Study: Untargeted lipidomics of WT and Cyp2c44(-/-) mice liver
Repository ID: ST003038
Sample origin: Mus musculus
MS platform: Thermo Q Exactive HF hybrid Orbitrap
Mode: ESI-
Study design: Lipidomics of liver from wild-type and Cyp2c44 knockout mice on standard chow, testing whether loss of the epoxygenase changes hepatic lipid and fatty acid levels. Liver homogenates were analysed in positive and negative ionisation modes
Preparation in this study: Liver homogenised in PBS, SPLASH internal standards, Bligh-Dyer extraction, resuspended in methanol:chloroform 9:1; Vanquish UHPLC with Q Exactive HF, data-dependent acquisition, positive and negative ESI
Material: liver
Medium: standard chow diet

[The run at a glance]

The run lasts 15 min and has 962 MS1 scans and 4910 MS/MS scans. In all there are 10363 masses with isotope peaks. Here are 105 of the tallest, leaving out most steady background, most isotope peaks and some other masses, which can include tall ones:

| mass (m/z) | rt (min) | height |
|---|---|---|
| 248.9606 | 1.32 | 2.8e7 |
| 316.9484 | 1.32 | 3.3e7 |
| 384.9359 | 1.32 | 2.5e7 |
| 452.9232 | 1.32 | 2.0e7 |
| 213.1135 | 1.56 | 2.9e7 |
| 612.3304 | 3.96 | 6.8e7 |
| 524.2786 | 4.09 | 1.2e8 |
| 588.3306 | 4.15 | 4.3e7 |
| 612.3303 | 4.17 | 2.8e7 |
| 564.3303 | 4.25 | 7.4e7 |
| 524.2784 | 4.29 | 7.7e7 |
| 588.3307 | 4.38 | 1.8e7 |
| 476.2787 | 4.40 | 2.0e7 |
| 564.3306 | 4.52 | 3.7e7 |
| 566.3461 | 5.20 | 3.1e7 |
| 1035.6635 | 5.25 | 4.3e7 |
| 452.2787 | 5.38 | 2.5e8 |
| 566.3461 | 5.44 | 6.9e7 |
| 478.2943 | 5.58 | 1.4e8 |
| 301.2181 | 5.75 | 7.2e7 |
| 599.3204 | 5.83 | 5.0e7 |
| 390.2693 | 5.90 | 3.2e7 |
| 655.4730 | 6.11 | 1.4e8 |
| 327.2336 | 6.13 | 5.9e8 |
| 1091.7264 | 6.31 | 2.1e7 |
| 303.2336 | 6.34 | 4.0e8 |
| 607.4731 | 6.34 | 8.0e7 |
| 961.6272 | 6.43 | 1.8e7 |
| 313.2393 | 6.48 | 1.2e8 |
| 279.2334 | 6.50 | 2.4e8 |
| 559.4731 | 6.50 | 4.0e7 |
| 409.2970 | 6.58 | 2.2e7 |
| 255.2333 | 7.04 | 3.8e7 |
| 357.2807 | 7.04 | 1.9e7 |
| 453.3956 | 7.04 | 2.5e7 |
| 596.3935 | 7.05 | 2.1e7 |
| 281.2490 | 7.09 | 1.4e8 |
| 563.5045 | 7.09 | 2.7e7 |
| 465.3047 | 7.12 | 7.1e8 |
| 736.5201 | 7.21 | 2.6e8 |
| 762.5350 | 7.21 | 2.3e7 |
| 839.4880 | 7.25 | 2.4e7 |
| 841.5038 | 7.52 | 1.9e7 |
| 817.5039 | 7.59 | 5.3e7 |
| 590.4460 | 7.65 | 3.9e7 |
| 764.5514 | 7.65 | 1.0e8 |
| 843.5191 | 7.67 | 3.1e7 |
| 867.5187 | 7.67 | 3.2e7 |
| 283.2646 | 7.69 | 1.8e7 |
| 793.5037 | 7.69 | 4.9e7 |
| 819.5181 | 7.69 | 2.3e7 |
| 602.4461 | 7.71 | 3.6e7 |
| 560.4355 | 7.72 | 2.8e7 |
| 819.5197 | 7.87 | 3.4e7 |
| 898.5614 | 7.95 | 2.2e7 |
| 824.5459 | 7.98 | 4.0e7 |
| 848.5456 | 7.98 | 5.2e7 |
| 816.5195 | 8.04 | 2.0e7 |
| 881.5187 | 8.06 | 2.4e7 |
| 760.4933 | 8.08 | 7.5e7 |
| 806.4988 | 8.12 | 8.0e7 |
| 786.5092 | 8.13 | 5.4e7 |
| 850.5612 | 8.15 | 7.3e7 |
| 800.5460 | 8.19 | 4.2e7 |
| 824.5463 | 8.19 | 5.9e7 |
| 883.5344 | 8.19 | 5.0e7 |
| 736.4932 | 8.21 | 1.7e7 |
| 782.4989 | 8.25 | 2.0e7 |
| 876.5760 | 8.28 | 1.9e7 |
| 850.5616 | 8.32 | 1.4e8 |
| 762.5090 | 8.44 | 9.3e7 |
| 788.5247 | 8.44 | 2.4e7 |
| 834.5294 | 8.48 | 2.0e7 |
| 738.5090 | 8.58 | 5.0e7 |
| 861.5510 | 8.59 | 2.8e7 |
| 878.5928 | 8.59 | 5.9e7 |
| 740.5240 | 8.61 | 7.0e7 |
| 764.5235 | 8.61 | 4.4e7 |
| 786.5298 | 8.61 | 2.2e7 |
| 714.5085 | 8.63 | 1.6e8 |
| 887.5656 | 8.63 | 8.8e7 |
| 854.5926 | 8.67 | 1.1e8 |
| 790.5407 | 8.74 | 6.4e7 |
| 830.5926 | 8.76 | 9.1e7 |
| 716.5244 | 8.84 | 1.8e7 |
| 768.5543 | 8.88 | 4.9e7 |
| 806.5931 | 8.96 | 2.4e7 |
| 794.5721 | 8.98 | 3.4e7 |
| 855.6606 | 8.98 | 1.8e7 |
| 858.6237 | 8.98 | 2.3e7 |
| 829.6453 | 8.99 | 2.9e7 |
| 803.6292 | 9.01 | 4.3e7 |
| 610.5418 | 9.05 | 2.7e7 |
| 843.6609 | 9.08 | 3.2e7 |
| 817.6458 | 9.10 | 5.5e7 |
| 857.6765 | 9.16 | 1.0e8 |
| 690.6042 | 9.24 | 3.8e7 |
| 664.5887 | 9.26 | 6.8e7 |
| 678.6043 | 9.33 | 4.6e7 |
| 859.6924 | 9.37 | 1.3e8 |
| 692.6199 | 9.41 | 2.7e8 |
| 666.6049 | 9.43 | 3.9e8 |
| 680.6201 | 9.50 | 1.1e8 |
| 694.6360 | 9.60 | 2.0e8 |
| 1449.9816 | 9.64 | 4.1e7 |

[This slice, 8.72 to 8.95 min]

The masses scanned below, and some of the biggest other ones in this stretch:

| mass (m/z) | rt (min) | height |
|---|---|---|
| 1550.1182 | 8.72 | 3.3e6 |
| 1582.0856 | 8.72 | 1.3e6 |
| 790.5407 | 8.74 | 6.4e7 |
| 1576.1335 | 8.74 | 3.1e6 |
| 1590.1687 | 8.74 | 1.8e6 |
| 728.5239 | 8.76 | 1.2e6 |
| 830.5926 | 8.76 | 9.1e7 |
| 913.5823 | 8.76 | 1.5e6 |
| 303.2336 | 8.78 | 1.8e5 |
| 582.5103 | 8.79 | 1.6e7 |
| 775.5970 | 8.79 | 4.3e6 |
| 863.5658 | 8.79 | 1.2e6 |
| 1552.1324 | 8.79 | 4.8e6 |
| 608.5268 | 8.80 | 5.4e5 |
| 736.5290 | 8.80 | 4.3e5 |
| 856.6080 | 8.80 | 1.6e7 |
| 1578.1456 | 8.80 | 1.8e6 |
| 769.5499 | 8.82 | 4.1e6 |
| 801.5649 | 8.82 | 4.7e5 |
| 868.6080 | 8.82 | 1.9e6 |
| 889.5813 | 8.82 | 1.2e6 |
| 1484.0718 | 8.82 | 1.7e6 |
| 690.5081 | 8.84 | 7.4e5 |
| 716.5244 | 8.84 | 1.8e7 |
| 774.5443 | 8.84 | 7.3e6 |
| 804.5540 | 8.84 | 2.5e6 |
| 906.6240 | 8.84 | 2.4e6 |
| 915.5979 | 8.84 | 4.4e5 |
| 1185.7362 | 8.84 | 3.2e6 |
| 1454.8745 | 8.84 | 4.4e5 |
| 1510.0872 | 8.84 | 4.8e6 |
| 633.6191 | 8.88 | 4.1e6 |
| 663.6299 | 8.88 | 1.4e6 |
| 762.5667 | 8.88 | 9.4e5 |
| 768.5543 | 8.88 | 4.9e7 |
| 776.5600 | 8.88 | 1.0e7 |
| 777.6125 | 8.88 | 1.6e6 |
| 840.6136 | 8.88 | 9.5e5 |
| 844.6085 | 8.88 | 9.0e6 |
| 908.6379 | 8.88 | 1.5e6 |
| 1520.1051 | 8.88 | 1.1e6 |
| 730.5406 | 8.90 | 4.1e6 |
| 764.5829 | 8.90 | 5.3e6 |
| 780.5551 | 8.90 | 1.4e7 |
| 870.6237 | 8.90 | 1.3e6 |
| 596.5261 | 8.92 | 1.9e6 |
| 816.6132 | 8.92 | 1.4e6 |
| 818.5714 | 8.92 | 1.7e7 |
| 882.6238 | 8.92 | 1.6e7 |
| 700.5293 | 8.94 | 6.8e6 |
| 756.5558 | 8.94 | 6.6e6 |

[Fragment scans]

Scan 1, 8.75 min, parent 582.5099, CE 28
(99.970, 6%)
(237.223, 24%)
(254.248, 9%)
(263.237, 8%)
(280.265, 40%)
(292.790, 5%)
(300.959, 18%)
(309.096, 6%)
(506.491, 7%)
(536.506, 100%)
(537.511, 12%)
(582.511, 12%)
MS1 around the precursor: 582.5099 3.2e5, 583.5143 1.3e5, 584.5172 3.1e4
The ion is C35H68NO5-. Likely class: Sphingolipids.
Peak assignments: 237.223: C16H29O- | 263.237: C18H31O- | 280.265: C18H34NO- | 536.506: C34H66NO3- (CH2O2 lost) | 582.511: C35H68NO5- precursor

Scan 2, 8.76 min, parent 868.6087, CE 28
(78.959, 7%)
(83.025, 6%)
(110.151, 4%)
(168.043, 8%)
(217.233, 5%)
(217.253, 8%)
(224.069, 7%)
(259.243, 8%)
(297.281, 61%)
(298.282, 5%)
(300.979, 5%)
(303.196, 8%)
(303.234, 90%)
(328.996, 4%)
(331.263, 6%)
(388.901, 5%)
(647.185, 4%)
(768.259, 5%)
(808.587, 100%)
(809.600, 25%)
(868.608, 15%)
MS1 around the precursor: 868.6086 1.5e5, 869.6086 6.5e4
PC 19:0_20:4, C47H86NO8P, [M+HCOO]-; phosphatidylcholine by its class-specific fragments. Chain lengths come from the fragments; sn-positions and double-bond positions are open.
Peak assignments: 78.959: O3P- | 168.043: C4H11NO4P- | 224.069: C7H15NO5P- | 259.243: C19H31- | 297.281: C19H37O2- | 303.196: C19H27O3- | 303.234: C20H31O2- | 331.263: C22H35O2- | 808.587: C46H83NO8P- (C2H4O2 lost) | 868.608: C48H87NO10P- precursor

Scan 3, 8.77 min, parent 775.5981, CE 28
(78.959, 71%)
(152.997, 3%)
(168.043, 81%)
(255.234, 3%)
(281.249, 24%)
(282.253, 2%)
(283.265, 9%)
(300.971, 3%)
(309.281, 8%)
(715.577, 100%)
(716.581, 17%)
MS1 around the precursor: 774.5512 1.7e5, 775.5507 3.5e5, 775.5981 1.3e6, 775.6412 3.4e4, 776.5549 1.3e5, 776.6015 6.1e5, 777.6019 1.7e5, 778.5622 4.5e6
sphingomyelin; SM 36:1;O2; C41H83N2O6P; [M+HCOO]-.
Peak assignments: 78.959: O3P- | 168.043: C4H11NO4P- | 281.249: C18H33O2- | 283.265: C18H35O2- | 309.281: C20H37O2- | 715.577: C40H80N2O6P- (C2H4O2 lost)

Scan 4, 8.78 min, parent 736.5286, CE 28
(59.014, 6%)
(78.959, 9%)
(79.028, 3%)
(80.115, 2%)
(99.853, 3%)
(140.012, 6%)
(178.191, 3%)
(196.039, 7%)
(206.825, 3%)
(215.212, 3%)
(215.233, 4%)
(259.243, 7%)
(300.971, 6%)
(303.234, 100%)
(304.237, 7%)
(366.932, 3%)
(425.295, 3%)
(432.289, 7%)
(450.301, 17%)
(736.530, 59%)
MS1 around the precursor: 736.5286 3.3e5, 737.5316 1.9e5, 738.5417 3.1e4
Best ion formula, uncertain: C42H75NO7P-.
Peak assignments: 59.014: C2H3O2- | 78.959: O3P- | 140.012: C2H7NO4P- | 196.039: C5H11NO5P- | 259.243: C19H31- | 303.234: C20H31O2- | 432.289: C22H43NO5P- | 450.301: C22H45NO6P- | 736.530: C42H75NO7P- precursor

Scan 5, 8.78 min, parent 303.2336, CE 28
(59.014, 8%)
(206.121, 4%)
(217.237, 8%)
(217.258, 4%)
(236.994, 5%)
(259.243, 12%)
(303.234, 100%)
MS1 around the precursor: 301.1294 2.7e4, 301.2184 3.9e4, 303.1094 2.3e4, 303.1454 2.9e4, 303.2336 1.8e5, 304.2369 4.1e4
The ion is C20H31O2-. May be an in-source fragment.

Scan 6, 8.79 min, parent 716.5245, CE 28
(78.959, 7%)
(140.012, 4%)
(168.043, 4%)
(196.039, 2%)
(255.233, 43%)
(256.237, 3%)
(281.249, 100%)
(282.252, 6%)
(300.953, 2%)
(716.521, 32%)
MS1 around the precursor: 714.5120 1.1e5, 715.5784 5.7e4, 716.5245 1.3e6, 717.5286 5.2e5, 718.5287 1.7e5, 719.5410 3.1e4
phosphatidylethanolamine; PE 16:0_18:1; C39H76NO8P; [M-H]-. Double-bond positions are not determined.
Peak assignments: 78.959: O3P- | 140.012: C2H7NO4P- | 168.043: C4H11NO4P- | 255.233: C16H31O2- | 281.249: C18H33O2- | 716.521: C39H75NO8P- precursor

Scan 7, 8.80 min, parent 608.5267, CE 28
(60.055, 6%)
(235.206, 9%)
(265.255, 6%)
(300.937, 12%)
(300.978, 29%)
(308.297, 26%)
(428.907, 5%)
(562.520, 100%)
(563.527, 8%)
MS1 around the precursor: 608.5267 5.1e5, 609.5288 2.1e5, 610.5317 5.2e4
The ion is C37H70NO5-. Likely class: Fatty Acyls.
Peak assignments: 235.206: C16H27O- | 308.297: C20H38NO- | 562.520: C36H68NO3- (CH2O2 lost)

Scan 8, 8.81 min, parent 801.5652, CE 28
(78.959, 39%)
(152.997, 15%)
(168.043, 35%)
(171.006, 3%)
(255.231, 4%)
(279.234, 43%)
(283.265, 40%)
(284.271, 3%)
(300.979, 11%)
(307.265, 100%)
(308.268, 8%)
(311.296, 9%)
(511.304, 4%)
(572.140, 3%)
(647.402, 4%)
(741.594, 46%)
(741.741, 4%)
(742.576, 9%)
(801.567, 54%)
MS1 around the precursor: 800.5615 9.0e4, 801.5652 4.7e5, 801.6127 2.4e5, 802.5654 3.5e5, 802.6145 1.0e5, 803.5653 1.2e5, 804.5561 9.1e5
phosphatidylglycerol (or its isomer BMP); PG 18:0_20:2; C44H83O10P; [M-H]-.
Peak assignments: 78.959: O3P- | 152.997: C3H6O5P- | 168.043: C8H8O4-• | 279.234: C18H31O2- | 283.265: C18H35O2- | 307.265: C20H35O2- | 311.296: C20H39O2- | 511.304: C24H48O9P- | 801.567: C44H82O10P- precursor

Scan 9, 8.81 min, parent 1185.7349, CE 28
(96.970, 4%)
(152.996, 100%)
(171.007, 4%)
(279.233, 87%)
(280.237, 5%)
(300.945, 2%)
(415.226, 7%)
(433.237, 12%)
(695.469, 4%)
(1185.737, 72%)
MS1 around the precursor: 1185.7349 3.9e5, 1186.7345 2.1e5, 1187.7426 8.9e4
C63H111O16P2-; most likely C63H112O16P2 as [M-H]-. No structure assigned. Likely class: Glycerophospholipids.
Peak assignments: 152.996: C3H6O5P- | 279.233: C18H31O2- | 415.226: C21H36O6P- | 433.237: C21H38O7P- | 1185.737: C63H111O16P2- precursor
Candidates for C63H112O16P2 [M-H]-, with the chance of each: CCCCCC=CCC=CCCCCCCCC(=O)OCC(O)COP(=O)(O)OCC(O)COP(=O)(O)OCC(COC(=O)CCCCCCCC=CCC=CCCCCC)OC(=O)CCCCCCCC=CCC=CCCCCC 0.43 | 1,2,2'-trilinoleoyl-,1'-monolysocardiolipin, CCCCCC=CCC=CCCCCCCCC(=O)OCC(COP(=O)(O)OCC(O)COP(=O)(O)OCC(CO)OC(=O)CCCCCCCC=CCC=CCCCCC)OC(=O)CCCCCCCC=CCC=CCCCCC 0.15 | something else 0.42

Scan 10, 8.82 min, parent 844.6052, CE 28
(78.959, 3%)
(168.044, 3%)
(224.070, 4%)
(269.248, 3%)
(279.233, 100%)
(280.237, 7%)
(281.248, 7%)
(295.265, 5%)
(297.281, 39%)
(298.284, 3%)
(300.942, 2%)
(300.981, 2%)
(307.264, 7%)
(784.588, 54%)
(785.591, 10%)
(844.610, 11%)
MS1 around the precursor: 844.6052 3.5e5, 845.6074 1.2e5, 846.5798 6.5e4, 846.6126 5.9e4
phosphatidylcholine; PC 18:2_19:0; C45H86NO8P; [M+HCOO]-. Chain lengths come from the fragments; sn-positions and double-bond positions are open.
Peak assignments: 279.233: C18H31O2- | 281.248: C18H33O2- | 295.265: C19H35O2- | 297.281: C19H37O2- | 307.264: C20H35O2- | 784.588: C44H83NO8P- (C2H4O2 lost) | 844.610: C46H87NO10P- precursor

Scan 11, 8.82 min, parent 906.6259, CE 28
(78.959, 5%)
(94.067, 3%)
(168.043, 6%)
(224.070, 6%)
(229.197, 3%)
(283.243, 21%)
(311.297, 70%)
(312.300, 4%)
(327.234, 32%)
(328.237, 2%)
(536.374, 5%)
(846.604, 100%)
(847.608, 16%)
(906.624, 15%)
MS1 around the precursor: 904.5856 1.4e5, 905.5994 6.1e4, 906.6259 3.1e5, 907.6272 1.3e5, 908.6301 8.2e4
Lipid: PC 20:0_22:6 (C50H88NO8P, [M+HCOO]-).
Peak assignments: 78.959: O3P- | 168.043: C4H11NO4P- | 224.070: C7H15NO5P- | 283.243: C21H31- | 311.297: C20H39O2- | 327.234: C22H31O2- | 846.604: C49H85NO8P- (C2H4O2 lost) | 906.624: C51H89NO10P- precursor

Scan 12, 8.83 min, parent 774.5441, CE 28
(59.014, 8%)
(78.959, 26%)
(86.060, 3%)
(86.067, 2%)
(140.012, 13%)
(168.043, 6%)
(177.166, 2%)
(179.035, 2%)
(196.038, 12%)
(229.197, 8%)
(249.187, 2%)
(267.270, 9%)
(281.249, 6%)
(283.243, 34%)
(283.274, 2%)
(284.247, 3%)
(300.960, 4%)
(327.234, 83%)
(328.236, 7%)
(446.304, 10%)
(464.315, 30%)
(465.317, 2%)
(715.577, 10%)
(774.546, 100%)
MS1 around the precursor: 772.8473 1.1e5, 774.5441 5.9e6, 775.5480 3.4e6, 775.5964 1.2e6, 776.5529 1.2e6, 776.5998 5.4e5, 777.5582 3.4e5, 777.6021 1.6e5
A weak lead: PE O-40:7, C45H78NO7P, [M-H]-.
Peak assignments: 59.014: C2H3O2- | 78.959: O3P- | 140.012: C2H7NO4P- | 168.043: C4H11NO4P- | 196.038: C5H11NO5P- | 229.197: C17H25- | 267.270: C18H35O- | 281.249: C18H33O2- | 283.243: C21H31- | 327.234: C22H31O2- | 446.304: C23H45NO5P- | 464.315: C23H47NO6P- | 774.546: C45H77NO7P- precursor

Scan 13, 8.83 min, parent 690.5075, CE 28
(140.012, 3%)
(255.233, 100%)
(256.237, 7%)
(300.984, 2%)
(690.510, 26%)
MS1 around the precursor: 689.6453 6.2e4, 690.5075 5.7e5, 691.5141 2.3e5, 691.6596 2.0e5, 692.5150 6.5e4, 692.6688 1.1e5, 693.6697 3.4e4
[M-H]- of PE 16:0_16:0, C37H74NO8P (rule-based lipid annotation). The spectrum gives chain length, not branching or attachment site.
Peak assignments: 255.233: C16H31O2- | 690.510: C37H73NO8P- precursor

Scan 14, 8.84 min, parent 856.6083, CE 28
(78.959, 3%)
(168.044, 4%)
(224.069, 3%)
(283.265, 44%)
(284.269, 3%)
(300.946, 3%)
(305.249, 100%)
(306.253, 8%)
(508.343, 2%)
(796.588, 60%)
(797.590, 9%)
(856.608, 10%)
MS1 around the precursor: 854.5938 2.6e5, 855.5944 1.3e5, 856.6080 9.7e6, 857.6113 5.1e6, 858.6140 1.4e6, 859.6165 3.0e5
The fragments point to phosphatidylcholine: PC 18:0_20:3, C46H86NO8P, [M+HCOO]-. Double-bond positions are not determined.
Peak assignments: 168.044: C4H11NO4P- | 283.265: C18H35O2- | 305.249: C20H33O2- | 796.588: C45H83NO8P- (C2H4O2 lost) | 856.608: C47H87NO10P- precursor

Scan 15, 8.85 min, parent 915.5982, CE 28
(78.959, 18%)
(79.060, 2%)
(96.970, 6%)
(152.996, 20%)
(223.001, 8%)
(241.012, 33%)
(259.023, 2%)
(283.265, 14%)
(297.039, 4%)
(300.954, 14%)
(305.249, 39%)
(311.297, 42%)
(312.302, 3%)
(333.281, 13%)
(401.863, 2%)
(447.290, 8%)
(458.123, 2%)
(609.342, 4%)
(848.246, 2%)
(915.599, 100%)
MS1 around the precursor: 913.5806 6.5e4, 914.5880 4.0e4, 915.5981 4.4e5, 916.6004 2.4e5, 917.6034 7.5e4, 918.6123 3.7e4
Fragments are those of a phosphatidylinositol. Mass fits PI 20:0_20:3, C49H89O13P, as [M-H]-.
Peak assignments: 78.959: O3P- | 96.970: H2O4P- | 152.996: C3H6O5P- | 223.001: C6H8O7P- | 241.012: C6H10O8P- | 259.023: C6H12O9P- | 283.265: C18H35O2- | 297.039: C9H14O9P- | 305.249: C20H33O2- | 311.297: C20H39O2- | 333.281: C22H37O2- | 609.342: C29H54O11P- | 915.599: C49H88O13P- precursor

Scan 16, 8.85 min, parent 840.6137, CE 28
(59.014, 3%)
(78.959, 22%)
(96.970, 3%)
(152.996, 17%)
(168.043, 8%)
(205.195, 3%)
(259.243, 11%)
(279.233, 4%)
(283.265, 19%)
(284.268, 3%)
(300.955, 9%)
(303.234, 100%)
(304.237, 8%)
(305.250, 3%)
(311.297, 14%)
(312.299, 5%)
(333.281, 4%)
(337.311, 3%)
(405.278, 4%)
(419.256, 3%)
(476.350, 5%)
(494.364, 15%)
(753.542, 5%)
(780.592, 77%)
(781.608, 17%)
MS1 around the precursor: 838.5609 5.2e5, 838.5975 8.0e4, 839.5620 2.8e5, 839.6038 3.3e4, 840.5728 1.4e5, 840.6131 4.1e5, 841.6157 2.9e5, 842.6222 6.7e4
The ion is C47H87NO9P-. Likely class: Glycerophospholipids.
Peak assignments: 78.959: O3P- | 152.996: C3H6O5P- | 168.043: C4H11NO4P- | 259.243: C19H31- | 283.265: C18H35O2- | 303.234: C20H31O2- | 311.297: C20H39O2- | 333.281: C22H37O2- | 494.364: C25H53NO6P- | 753.542: C43H78O8P- (C4H9NO lost) | 780.592: C45H83NO7P- (C2H4O2 lost)

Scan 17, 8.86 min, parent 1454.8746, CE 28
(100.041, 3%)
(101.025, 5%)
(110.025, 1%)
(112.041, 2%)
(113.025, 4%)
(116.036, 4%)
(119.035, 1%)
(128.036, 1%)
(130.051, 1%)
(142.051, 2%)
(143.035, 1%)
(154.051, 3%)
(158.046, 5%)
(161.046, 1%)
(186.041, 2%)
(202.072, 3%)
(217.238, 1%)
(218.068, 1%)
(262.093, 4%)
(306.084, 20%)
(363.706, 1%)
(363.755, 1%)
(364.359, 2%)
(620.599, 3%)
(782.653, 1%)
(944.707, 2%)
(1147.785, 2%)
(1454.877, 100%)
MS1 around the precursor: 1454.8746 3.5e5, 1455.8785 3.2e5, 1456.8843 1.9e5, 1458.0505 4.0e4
Tentatively CCCCCCCCCCCCCC=CC(O)C(COC1OC(CO)C(OC2OC(CO)C(OC3OC(CO)C(O)C(O)C3NC(C)=O)C(OC3(C(=O)O)CC(O)C(NC(=O)CO)C(C(O)C(O)CO)O3)C2O)C(O)C1O)NC(=O)CCCCCCCCCCCCCCCCCCCCC or a related isomer (C71H129N3O27, [M-H]-). Likely class: Sphingolipids.
Peak assignments: 100.041: C4H6NO2- | 101.025: C4H5O3- | 110.025: C5H4NO2- | 112.041: C5H6NO2- | 113.025: C5H5O3- | 116.036: C4H6NO3- | 119.035: C4H7O4- | 128.036: C5H6NO3- | 130.051: C5H8NO3- | 142.051: C6H8NO3- | 143.035: C6H7O4- | 154.051: C7H8NO3- | 158.046: C6H8NO4- | 161.046: C6H9O5- | 186.041: C7H8NO5- | 202.072: C8H12NO5- | 218.068: C8H12NO6- | 262.093: C10H16NO7- | 306.084: C11H16NO9- | 364.359: C24H46NO- | 944.707: C52H98NO13- | 1454.877: C71H128N3O27- precursor
Candidates for C71H129N3O27 [M-H]-, with the chance of each: CCCCCCCCCCCCCC=CC(O)C(COC1OC(CO)C(OC2OC(CO)C(OC3OC(CO)C(O)C(O)C3NC(C)=O)C(OC3(C(=O)O)CC(O)C(NC(=O)CO)C(C(O)C(O)CO)O3)C2O)C(O)C1O)NC(=O)CCCCCCCCCCCCCCCCCCCCC 0.16 | something else 0.84

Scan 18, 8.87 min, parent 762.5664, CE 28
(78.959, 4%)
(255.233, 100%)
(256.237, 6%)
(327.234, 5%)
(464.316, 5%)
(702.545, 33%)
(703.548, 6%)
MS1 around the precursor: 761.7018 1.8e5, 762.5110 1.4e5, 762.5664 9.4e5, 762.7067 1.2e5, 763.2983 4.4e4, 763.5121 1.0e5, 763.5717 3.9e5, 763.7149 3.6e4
C41H81NO9P-; most likely C40H80NO7P as [M+HCOO]-. No structure assigned. Likely class: Glycerophospholipids.
Peak assignments: 78.959: O3P- | 255.233: C16H31O2- | 327.234: C22H31O2- | 464.316: C23H47NO6P- | 702.545: C39H77NO7P- (C2H4O2 lost)

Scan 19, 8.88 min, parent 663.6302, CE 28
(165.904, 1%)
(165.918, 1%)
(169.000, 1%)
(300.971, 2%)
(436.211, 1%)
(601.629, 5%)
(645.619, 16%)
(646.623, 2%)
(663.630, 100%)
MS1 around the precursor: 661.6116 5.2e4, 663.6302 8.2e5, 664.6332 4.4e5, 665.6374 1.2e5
C43H83O4-; most likely C43H84O4 as [M-H]-. No structure assigned. Likely class: Fatty Acyls.
Peak assignments: 601.629: C42H81O- (CH2O3 lost) | 645.619: C43H81O3- (H2O lost) | 663.630: C43H83O4- precursor
Candidates for C43H84O4 [M-H]-, with the chance of each: tritetracontanedioic acid, O=C(O)CCCCCCCCCCCCCCCCCCCCCCCCCCCCCCCCCCCCCCCCCC(=O)O 0.10 | 2,2-bis(15-methylhexadecyl)nonanedioic acid, CC(C)CCCCCCCCCCCCCCC(CCCCCCCCCCCCCCC(C)C)(CCCCCCC(=O)O)C(=O)O 0.05 | 2,2-bis(16-methylheptadecyl)heptanedioic acid, CC(C)CCCCCCCCCCCCCCCC(CCCCCCCCCCCCCCCC(C)C)(CCCCC(=O)O)C(=O)O 0.04 | something else 0.81

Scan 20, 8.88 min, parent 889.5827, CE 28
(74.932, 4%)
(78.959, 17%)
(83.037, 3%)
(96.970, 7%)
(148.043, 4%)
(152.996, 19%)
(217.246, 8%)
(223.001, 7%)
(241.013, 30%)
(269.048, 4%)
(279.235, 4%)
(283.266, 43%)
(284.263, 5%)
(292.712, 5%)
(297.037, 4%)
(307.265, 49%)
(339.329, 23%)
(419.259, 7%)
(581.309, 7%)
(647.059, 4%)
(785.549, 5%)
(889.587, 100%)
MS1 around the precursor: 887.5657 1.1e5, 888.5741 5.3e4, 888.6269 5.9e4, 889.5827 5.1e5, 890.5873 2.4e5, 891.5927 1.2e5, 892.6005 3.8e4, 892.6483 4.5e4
PI 18:0_20:2, C47H87O13P, [M-H]-; phosphatidylinositol by its class-specific fragments.
Peak assignments: 78.959: O3P- | 96.970: H2O4P- | 152.996: C3H6O5P- | 223.001: C6H8O7P- | 241.013: C6H10O8P- | 283.266: C18H35O2- | 297.037: C9H14O9P- | 307.265: C20H35O2- | 339.329: C22H43O2- | 581.309: C27H50O11P- | 889.587: C47H86O13P- precursor

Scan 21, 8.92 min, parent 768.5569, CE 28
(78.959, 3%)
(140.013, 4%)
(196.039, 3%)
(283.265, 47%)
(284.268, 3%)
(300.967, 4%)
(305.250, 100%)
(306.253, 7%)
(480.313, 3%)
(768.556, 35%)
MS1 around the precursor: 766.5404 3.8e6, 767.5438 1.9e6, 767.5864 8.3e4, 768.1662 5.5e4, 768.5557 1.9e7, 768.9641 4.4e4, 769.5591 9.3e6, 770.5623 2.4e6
Fragments are those of a phosphatidylethanolamine. Mass fits PE 18:0_20:3, C43H80NO8P, as [M-H]-. Double-bond positions are not determined.
Peak assignments: 140.013: C2H7NO4P- | 283.265: C18H35O2- | 305.250: C20H33O2- | 768.556: C43H79NO8P- precursor

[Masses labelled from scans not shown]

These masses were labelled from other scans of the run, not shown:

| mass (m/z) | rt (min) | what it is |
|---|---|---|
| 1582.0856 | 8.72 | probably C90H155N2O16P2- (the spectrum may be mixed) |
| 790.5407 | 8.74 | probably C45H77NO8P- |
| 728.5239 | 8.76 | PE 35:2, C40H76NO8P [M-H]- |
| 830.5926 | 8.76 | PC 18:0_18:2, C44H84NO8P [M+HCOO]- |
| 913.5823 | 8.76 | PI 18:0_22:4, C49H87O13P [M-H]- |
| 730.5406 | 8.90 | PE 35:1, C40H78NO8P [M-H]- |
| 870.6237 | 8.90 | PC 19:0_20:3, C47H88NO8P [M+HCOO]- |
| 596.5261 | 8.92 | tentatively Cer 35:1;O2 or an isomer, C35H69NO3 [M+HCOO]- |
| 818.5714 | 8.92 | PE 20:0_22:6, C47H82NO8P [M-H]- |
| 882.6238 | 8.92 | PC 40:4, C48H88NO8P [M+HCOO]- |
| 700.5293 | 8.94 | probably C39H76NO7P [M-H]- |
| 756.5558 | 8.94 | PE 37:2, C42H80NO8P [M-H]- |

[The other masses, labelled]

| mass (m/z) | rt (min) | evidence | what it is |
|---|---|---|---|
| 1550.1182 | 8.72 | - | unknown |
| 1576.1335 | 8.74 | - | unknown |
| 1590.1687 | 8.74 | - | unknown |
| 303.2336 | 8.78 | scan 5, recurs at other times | probably C20H31O2- (perhaps background, or a peak's tail) |
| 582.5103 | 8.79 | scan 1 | C35H68NO5- |
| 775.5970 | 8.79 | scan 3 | SM 36:1;O2, C41H83N2O6P [M+HCOO]- |
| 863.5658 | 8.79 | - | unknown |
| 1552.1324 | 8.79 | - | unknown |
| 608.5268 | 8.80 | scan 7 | C37H70NO5- |
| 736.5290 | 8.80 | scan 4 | tentatively C42H75NO7P- |
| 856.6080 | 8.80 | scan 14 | PC 18:0_20:3, C46H86NO8P [M+HCOO]- |
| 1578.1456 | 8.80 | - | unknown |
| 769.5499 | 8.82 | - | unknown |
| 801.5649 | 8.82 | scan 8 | PG 18:0_20:2 or its isomer BMP, C44H83O10P [M-H]- |
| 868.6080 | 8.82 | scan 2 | PC 19:0_20:4, C47H86NO8P [M+HCOO]- |
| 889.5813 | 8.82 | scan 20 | PI 18:0_20:2, C47H87O13P [M-H]- |
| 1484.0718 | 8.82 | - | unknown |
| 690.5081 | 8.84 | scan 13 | PE 16:0_16:0, C37H74NO8P [M-H]- |
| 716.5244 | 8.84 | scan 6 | PE 16:0_18:1, C39H76NO8P [M-H]- |
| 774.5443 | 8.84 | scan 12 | tentatively PE O-40:7, C45H78NO7P [M-H]- |
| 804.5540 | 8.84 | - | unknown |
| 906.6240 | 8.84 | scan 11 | PC 20:0_22:6, C50H88NO8P [M+HCOO]- |
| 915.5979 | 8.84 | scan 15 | PI 20:0_20:3, C49H89O13P [M-H]- |
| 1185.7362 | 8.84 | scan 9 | probably C63H112O16P2 [M-H]- |
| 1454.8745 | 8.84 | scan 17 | tentatively CCCCCCCCCCCCCC=CC(O)C(COC1OC(CO)C(OC2OC(CO)C(OC3OC(CO)C(O)C(O)C3NC(C)=O)C(OC3(C(=O)O)CC(O)C(NC(=O)CO)C(C(O)C(O)CO)O3)C2O)C(O)C1O)NC(=O)CCCCCCCCCCCCCCCCCCCCC or an isomer, C71H129N3O27 [M-H]- |
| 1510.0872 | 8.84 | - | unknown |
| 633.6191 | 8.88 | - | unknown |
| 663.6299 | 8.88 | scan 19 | probably C43H84O4 [M-H]- |
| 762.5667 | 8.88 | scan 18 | probably C40H80NO7P [M+HCOO]- |
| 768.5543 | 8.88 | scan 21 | PE 18:0_20:3, C43H80NO8P [M-H]- |
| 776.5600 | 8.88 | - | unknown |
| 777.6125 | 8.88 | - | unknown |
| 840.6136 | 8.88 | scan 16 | C47H87NO9P- |
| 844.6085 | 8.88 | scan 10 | PC 18:2_19:0, C45H86NO8P [M+HCOO]- |
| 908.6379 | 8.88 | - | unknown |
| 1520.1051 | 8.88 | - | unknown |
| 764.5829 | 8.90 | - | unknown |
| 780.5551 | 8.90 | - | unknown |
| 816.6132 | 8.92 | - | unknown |